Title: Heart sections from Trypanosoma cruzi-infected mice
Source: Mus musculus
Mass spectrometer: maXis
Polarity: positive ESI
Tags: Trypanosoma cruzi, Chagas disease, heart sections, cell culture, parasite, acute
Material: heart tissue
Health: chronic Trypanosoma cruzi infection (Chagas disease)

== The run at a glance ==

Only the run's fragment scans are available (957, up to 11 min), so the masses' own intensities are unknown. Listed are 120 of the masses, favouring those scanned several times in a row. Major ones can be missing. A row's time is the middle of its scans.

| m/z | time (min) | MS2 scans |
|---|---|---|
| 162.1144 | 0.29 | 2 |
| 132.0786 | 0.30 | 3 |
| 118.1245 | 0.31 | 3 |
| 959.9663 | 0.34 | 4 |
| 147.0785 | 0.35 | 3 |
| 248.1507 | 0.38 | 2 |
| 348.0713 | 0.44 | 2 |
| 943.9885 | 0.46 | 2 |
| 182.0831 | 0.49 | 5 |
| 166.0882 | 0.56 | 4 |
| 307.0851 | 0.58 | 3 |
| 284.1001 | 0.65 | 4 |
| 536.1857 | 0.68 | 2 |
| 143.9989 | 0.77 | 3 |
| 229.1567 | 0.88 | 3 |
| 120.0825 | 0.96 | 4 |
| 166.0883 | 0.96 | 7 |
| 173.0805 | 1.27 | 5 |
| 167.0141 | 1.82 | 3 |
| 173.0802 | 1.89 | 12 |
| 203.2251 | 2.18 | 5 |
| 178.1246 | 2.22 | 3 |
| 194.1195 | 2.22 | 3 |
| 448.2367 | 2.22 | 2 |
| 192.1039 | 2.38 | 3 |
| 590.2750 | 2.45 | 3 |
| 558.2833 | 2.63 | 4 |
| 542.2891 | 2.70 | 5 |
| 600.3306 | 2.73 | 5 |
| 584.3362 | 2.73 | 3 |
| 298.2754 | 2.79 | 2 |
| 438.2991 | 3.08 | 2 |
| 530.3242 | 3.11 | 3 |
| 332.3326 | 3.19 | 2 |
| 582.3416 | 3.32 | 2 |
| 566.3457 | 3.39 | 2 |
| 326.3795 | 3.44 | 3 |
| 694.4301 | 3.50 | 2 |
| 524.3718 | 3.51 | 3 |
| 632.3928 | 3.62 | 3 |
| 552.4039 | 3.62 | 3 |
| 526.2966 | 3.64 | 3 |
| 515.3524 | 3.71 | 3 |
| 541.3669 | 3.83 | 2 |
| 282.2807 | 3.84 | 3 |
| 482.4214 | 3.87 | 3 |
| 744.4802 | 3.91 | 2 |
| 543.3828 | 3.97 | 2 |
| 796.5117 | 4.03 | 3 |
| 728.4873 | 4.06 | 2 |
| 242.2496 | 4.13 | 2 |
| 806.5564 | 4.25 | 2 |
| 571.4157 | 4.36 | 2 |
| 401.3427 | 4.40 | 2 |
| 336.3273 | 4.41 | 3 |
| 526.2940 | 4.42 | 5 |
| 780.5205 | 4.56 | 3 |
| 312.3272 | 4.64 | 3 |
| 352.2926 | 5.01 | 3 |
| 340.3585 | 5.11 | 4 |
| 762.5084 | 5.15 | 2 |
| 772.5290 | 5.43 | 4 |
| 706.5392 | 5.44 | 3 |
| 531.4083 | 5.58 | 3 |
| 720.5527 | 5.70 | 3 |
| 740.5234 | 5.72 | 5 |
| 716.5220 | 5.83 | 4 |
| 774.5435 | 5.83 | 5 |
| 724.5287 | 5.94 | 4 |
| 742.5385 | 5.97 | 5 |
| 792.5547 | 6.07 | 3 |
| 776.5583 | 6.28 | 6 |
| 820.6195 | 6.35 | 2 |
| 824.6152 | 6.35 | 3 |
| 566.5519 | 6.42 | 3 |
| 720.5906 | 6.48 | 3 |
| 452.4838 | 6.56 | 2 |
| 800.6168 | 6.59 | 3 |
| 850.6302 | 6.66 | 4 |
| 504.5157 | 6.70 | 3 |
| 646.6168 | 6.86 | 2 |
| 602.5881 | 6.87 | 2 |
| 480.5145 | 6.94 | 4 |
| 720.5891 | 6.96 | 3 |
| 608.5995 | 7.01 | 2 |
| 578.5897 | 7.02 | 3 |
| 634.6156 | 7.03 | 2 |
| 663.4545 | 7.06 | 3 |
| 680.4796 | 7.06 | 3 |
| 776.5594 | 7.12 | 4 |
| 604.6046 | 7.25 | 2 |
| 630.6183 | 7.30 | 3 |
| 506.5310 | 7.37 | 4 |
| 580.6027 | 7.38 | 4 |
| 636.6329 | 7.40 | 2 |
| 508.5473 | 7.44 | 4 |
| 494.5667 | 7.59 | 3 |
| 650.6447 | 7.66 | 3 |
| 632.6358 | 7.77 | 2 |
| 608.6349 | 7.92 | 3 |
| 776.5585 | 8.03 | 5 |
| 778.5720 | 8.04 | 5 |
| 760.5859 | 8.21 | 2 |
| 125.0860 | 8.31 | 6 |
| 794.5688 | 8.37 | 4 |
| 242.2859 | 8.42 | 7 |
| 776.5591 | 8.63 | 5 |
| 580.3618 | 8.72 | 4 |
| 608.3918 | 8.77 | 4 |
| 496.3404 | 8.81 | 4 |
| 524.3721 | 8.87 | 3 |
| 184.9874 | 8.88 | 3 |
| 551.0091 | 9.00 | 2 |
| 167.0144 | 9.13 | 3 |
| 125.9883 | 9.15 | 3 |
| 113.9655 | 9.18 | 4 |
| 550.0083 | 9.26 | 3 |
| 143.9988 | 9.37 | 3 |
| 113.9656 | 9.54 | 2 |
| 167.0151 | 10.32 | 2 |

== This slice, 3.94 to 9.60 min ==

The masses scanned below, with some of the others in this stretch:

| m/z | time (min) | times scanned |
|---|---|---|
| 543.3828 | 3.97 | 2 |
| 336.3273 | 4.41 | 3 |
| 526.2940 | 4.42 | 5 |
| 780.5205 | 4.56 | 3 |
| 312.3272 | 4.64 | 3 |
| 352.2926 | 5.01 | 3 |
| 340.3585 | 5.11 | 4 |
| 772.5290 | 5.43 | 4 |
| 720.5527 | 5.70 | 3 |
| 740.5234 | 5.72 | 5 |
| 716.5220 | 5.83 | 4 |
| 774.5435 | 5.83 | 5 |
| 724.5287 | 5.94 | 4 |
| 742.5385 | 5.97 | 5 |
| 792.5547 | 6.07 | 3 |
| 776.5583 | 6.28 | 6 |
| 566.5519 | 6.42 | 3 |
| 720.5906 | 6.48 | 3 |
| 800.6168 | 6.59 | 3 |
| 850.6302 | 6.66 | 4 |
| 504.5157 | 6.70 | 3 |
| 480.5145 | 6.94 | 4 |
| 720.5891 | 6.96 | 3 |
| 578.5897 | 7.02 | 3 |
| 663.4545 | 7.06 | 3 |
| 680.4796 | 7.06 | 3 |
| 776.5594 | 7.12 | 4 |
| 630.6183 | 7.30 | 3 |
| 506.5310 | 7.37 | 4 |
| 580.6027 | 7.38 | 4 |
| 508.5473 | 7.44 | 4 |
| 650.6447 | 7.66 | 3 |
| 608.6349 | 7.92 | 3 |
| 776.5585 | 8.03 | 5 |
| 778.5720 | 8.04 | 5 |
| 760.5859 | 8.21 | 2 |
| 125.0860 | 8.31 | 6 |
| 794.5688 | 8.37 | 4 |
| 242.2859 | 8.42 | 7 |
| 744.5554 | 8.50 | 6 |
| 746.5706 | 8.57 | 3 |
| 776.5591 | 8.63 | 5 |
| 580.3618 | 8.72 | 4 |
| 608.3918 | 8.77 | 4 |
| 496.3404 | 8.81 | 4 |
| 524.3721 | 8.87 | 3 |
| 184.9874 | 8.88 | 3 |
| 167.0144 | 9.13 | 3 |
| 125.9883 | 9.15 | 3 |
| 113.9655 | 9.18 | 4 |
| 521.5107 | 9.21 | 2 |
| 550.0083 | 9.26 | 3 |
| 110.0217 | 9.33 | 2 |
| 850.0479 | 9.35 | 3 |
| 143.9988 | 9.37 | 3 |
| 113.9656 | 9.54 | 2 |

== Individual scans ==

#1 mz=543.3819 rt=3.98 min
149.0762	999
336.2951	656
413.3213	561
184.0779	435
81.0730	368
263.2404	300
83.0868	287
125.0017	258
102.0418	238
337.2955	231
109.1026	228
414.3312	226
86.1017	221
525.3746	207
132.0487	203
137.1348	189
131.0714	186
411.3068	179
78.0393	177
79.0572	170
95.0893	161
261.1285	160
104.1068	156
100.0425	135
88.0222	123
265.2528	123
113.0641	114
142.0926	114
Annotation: Composition C29H55N2O5S+; not identified further. A better scan would help confirm this.

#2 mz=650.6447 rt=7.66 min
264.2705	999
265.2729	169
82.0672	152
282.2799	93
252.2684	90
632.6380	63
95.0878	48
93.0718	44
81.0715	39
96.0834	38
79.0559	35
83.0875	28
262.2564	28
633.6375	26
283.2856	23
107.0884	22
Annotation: ceramide; Cer 18:1;O2/24:0; C42H83NO3; [M+H]+.
Peak formulas, by exact mass:
632.6380: C42H82NO2+ (loss of H2O)
282.2799: C18H36NO+
252.2684: C17H34N+

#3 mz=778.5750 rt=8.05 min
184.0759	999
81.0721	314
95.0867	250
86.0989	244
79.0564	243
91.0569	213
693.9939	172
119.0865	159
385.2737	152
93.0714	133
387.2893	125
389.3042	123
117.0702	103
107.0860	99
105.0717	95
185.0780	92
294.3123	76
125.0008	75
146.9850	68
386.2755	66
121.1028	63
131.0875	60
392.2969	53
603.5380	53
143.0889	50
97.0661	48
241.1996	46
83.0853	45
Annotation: Composition C45H81NO7P+; not identified further. (p = 0.98). Class: Glycerophospholipids.
Peak formulas, by exact mass:
392.2969: C27H38NO+
389.3042: C25H41O3+
387.2893: C25H39O3+
184.0759: C12H10NO+
146.9850: C4H4O4P+
119.0865: C9H11+
117.0702: C9H9+
107.0860: C8H11+
83.0853: C6H11+

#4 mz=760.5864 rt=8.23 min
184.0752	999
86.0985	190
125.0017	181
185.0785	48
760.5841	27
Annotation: Composition C42H83NO8P+; not identified further. (p = 0.99). Class: Glycerophospholipids.
Peak formulas, by exact mass:
760.5841: C42H83NO8P+ precursor
184.0752: C12H10NO+

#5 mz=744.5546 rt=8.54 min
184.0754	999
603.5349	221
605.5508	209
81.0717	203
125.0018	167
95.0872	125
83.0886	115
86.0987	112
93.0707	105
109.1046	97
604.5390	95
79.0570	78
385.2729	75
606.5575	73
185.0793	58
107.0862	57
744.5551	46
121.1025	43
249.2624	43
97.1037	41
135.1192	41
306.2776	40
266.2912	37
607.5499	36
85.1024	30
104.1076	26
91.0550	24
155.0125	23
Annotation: Composition C41H79NO8P+; not identified further. (p = 0.99). Class: Glycerophospholipids.
Peak formulas, by exact mass:
744.5551: C41H79NO8P+ precursor
605.5508: C39H73O4+ (loss of C2H6NO4P)
603.5349: C39H71O4+ (loss of C2H8NO4P)
184.0754: C12H10NO+
107.0862: C8H11+
93.0707: C7H9+

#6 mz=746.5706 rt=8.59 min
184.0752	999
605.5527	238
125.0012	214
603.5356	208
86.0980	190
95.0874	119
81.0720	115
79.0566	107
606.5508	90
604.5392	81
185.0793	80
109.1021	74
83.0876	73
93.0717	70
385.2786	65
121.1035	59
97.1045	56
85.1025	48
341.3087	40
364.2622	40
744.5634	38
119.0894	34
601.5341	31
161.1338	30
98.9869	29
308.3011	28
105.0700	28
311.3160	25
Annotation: Composition C41H81NO8P+; not identified further. (p = 1.00). Class: Glycerophospholipids.
Peak formulas, by exact mass:
605.5527: C39H73O4+ (loss of C2H8NO4P)
603.5356: C39H71O4+
184.0752: C12H10NO+
109.1021: C8H13+

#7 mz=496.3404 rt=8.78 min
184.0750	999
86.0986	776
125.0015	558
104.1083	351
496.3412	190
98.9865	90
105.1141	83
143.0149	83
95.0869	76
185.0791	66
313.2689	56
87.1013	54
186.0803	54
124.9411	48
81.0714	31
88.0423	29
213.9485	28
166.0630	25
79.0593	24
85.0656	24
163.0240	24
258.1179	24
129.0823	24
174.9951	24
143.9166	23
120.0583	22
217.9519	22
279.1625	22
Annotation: LPC 16:0, C24H50NO7P, [M+H]+; lysophosphatidylcholine by its class-specific fragments. Branching and the place of the chain on the backbone are not determined.
Peak formulas, by exact mass:
496.3412: C24H51NO7P+ precursor
184.0750: C12H10NO+

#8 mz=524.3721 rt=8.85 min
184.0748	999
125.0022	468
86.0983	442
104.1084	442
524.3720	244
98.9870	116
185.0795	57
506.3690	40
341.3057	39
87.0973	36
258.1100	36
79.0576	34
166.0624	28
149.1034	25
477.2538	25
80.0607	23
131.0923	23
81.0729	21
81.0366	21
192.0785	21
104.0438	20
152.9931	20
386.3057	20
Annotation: [M+H]+ of LPC 18:0, C26H54NO7P (rule-based lipid annotation).

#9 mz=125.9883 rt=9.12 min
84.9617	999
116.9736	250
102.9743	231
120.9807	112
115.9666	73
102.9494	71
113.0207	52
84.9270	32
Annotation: Reads as inorganic or metal-containing ion. A better scan would help confirm this. (p = 0.71)

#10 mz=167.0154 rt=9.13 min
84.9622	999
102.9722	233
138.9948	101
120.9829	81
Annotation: Reads as inorganic or metal-containing ion. (p = 0.80)

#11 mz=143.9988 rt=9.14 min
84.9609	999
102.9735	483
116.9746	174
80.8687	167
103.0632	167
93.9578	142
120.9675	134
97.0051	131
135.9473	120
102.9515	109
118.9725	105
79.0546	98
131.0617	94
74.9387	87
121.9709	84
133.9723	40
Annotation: Reads as inorganic or metal-containing ion. (p = 0.65)

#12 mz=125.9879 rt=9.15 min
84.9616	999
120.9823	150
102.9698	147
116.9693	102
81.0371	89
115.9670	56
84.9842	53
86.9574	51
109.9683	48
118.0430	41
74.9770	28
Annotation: Reads as inorganic or metal-containing ion. (p = 0.80)

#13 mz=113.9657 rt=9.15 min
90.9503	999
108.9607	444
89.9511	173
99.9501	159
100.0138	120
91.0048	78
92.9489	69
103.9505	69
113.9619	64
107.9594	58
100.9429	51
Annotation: Reads as inorganic or metal-containing ion. A better scan would help confirm this. (p = 0.69)

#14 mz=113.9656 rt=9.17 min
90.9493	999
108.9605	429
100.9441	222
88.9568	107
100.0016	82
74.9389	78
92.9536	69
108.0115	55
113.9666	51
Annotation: Likely iron adduct ion: FeC2H4NO+. (p = 0.96)

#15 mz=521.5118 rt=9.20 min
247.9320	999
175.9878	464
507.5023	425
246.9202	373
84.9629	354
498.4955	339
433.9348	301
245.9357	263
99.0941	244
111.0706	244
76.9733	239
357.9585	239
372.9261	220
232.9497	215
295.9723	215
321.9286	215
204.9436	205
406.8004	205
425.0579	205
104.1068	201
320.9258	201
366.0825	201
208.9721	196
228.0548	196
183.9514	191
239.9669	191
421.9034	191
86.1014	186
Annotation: Reads as inorganic or metal-containing ion. (p = 0.65)

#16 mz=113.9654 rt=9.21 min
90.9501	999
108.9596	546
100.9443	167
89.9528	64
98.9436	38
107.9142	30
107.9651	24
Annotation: Likely iron adduct ion: FeC2H4NO+. (p = 0.96)

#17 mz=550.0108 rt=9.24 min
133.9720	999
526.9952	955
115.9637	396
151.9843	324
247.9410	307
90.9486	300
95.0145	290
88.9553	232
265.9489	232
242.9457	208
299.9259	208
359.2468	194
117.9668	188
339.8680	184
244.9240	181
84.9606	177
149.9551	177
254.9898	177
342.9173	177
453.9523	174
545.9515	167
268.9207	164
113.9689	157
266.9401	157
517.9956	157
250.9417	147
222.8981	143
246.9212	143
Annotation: Reads as inorganic or metal-containing ion. (p = 0.65)

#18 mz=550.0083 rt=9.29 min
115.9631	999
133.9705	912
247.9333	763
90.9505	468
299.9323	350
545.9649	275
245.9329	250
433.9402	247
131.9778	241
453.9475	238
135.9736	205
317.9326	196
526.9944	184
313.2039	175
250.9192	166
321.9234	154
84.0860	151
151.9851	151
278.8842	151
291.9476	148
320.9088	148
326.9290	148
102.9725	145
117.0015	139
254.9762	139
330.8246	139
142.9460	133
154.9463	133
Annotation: Reads as inorganic or metal-containing ion. (p = 0.65)

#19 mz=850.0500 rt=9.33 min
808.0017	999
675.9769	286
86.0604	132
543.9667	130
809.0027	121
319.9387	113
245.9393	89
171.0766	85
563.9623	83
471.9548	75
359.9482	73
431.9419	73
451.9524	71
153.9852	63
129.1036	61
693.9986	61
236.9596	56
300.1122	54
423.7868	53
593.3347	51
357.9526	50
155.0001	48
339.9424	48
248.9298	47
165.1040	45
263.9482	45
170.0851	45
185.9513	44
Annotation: Neutral losses: C3H6 to 808.0017. Low-mass fragments fit 171.0766 C7H11N2O3+, 86.0604 C4H8NO+.

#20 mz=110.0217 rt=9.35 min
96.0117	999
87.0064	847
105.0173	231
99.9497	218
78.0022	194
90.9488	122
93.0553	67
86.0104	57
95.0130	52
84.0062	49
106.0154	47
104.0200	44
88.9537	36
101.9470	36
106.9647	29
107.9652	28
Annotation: Not annotated.

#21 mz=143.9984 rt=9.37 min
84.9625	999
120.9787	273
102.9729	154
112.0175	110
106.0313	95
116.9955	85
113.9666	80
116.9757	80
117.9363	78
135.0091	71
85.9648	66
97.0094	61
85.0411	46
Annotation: Likely calcium adduct ion: CaC3H6NO3+. (p = 0.58)

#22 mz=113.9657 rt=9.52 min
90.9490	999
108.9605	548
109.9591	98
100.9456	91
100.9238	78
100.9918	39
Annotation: Likely iron adduct ion: FeC2H4NO+. (p = 0.96)

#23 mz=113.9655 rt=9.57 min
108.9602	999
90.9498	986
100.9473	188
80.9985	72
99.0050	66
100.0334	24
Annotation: Likely iron adduct ion: FeC2H4NO+. (p = 0.96)

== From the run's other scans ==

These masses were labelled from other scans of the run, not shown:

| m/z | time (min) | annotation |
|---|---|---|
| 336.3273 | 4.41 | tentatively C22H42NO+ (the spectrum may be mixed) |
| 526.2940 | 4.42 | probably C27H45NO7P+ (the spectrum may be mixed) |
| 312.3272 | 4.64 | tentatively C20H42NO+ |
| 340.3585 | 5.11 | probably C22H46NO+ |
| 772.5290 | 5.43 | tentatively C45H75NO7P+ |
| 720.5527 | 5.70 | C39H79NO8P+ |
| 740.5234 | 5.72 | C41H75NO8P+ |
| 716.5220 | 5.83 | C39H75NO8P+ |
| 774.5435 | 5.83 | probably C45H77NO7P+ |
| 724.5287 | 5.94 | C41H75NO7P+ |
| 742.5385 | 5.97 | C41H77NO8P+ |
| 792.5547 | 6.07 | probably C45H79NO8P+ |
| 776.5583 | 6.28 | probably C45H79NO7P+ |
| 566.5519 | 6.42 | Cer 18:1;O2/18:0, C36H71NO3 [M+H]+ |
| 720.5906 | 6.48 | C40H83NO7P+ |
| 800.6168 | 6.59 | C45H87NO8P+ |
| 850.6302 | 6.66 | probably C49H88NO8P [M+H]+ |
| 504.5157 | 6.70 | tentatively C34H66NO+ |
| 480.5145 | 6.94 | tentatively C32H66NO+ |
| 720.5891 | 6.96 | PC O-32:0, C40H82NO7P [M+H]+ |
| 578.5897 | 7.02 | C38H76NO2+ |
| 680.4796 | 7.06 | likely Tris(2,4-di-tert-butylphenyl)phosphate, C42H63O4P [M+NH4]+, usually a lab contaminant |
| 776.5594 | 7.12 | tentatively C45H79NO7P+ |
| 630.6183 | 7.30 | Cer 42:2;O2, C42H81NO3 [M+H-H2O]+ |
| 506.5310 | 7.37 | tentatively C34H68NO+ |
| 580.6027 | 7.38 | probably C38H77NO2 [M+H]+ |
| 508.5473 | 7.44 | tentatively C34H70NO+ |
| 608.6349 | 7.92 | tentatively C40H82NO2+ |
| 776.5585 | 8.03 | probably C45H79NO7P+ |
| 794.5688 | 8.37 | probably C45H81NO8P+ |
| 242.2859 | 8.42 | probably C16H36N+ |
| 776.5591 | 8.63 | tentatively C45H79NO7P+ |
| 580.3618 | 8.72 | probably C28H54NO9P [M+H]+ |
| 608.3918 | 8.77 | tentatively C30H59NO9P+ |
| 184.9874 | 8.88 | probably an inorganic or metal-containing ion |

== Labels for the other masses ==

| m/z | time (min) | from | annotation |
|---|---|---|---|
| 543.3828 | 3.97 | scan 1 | probably C29H55N2O5S+ |
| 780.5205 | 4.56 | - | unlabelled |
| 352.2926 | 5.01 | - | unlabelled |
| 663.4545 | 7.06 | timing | probably [M+H]+ of the molecule that gives 680.4796 (likely Tris(2,4-di-tert-butylphenyl)phosphate), usually a lab contaminant |
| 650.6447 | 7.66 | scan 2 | Cer 18:1;O2/24:0, C42H83NO3 [M+H]+ |
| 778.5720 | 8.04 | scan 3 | C45H81NO7P+ |
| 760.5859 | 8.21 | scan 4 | C42H83NO8P+ |
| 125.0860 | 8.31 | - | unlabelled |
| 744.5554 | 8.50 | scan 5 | C41H79NO8P+ |
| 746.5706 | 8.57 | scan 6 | C41H81NO8P+ |
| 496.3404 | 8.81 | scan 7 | LPC 16:0, C24H50NO7P [M+H]+ |
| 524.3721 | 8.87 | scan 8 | LPC 18:0, C26H54NO7P [M+H]+ |
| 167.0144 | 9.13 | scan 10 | probably an inorganic or metal-containing ion |
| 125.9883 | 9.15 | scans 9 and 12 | probably an inorganic or metal-containing ion |
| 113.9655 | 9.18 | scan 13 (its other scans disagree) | probably an inorganic or metal-containing ion |
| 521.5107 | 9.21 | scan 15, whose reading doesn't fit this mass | unlabelled |
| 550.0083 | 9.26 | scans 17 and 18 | probably an inorganic or metal-containing ion |
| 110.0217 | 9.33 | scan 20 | unlabelled |
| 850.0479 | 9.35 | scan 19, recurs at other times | unlabelled (perhaps background, or a peak's tail) |
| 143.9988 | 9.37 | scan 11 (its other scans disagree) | probably an inorganic or metal-containing ion |
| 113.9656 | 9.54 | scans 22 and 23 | probably an iron adduct ion |

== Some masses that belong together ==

- At 7.06 min, 2 masses probably come from one molecule, likely Tris(2,4-di-tert-butylphenyl)phosphate (C42H63O4P), usually a lab contaminant: 680.4796 [M+NH4]+ and 663.4545 [M+H]+.